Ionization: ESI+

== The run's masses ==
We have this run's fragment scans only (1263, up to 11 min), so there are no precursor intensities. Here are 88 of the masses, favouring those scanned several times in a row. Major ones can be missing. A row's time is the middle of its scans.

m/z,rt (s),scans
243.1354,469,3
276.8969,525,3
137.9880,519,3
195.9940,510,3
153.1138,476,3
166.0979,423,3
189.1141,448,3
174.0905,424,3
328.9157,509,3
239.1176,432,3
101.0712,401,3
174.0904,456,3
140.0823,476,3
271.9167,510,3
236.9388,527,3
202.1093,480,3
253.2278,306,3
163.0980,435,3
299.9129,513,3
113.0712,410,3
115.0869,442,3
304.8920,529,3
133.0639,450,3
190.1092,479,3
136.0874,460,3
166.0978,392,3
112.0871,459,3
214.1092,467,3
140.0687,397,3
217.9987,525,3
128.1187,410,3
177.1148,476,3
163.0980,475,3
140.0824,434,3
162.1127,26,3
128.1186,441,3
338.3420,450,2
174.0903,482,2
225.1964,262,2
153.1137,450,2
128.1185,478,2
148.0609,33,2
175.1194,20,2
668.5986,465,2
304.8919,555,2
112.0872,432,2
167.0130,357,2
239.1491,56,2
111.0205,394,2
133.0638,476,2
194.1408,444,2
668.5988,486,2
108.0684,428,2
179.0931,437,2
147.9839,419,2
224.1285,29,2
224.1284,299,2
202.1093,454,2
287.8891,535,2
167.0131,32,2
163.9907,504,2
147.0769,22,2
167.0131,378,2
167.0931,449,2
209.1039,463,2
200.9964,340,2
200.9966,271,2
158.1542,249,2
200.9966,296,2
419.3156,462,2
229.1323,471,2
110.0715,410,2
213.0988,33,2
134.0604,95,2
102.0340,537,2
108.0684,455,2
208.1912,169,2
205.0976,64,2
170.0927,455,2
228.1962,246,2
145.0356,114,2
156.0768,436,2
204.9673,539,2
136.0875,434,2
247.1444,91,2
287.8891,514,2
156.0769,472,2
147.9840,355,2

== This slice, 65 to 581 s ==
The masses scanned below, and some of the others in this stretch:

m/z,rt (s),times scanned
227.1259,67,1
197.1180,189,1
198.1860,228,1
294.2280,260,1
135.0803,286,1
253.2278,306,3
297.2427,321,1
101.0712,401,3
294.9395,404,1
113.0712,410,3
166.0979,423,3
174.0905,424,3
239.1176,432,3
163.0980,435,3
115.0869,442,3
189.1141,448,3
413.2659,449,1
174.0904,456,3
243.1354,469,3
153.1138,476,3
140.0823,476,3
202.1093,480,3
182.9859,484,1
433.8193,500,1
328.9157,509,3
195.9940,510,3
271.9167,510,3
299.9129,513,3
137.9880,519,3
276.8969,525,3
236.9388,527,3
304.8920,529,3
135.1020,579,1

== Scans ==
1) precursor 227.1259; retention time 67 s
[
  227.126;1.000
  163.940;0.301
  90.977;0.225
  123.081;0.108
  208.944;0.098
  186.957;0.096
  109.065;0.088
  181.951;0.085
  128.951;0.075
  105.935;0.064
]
No formula scored well. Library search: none.

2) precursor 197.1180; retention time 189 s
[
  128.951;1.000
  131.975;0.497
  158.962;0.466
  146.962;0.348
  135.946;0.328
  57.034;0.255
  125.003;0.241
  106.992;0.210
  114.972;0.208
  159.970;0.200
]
Small ions: 57.034 C3H5O+. No formula scored well. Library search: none.

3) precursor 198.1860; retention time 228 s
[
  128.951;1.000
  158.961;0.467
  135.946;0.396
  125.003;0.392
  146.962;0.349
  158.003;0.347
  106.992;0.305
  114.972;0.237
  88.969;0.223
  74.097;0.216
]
Best ion formula, uncertain: C12H24NO+. A better scan would help confirm this. Some main peaks are unassigned, so the spectrum may be mixed.

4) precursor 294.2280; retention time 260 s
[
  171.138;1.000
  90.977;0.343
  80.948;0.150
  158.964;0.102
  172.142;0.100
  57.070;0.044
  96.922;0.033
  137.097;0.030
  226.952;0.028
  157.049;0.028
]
Composition C14H32NO5+; not identified further. Some main peaks are unassigned, so the spectrum may be mixed.

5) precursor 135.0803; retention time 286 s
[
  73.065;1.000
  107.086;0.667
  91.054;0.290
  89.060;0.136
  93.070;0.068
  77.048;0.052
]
Composition C9H11O+; not identified further.

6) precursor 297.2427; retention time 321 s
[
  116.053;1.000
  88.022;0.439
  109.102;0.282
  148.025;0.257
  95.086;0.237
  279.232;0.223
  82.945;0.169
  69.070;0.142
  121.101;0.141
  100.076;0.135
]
Composition C18H33O3+; not identified further. Some main peaks are unassigned, so the spectrum may be mixed.

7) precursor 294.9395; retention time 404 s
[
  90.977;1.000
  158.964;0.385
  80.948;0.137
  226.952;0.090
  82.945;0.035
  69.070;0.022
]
Likely salt cluster ion. Confidence 0.80.

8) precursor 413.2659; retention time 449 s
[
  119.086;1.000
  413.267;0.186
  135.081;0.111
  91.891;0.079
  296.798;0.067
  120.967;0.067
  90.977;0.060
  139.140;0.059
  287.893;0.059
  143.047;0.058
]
C24H38NaO4+; most likely C24H38O4 as [M+Na]+. No structure assigned. Confidence 0.83. Class: Benzene and substituted derivatives. A better scan would help confirm this.
Peak formulas, by exact mass:
  413.267 precursor
  143.047 C8H8NaO+
  135.081 C9H11O+
  119.086 C9H11+

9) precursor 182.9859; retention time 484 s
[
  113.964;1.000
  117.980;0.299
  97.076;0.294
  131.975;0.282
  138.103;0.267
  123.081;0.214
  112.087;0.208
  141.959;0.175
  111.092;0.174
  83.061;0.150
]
Likely inorganic or metal-containing ion. Confidence 0.80.

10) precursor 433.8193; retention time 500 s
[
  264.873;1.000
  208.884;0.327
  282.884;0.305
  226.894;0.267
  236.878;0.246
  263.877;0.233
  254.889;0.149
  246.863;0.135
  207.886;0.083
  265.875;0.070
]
Likely inorganic or metal-containing ion. Confidence 0.80.

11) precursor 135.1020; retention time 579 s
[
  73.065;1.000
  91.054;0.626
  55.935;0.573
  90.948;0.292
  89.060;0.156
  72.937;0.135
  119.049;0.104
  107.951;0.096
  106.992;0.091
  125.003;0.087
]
Composition C6H15O3+; not identified further. A better scan would help confirm this.

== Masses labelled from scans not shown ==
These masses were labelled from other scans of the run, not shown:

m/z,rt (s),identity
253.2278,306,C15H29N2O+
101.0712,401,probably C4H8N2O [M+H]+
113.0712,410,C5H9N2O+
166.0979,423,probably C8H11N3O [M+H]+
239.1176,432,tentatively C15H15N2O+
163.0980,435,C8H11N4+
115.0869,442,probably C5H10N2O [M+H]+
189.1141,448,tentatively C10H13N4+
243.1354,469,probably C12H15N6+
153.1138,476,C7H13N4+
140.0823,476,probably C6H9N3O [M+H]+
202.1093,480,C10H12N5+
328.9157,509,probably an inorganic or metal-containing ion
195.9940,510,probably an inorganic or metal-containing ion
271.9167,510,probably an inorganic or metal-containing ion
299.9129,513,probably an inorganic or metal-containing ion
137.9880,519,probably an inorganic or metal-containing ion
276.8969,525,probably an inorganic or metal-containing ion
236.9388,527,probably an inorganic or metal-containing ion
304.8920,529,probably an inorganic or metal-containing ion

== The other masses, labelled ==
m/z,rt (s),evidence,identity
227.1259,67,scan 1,no label
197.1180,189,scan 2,no label
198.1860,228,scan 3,tentatively C12H24NO+ (the spectrum may be mixed)
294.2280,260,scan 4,probably C14H32NO5+ (the spectrum may be mixed)
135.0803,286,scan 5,probably C9H11O+
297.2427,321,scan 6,probably C18H33O3+ (the spectrum may be mixed)
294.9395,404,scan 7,probably a salt cluster ion
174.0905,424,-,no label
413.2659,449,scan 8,probably C24H38O4 [M+Na]+
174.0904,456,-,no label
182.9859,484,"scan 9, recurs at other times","probably an inorganic or metal-containing ion (perhaps background, or a peak's tail)"
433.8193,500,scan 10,probably an inorganic or metal-containing ion
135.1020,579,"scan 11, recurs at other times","probably C6H15O3+ (perhaps background, or a peak's tail)"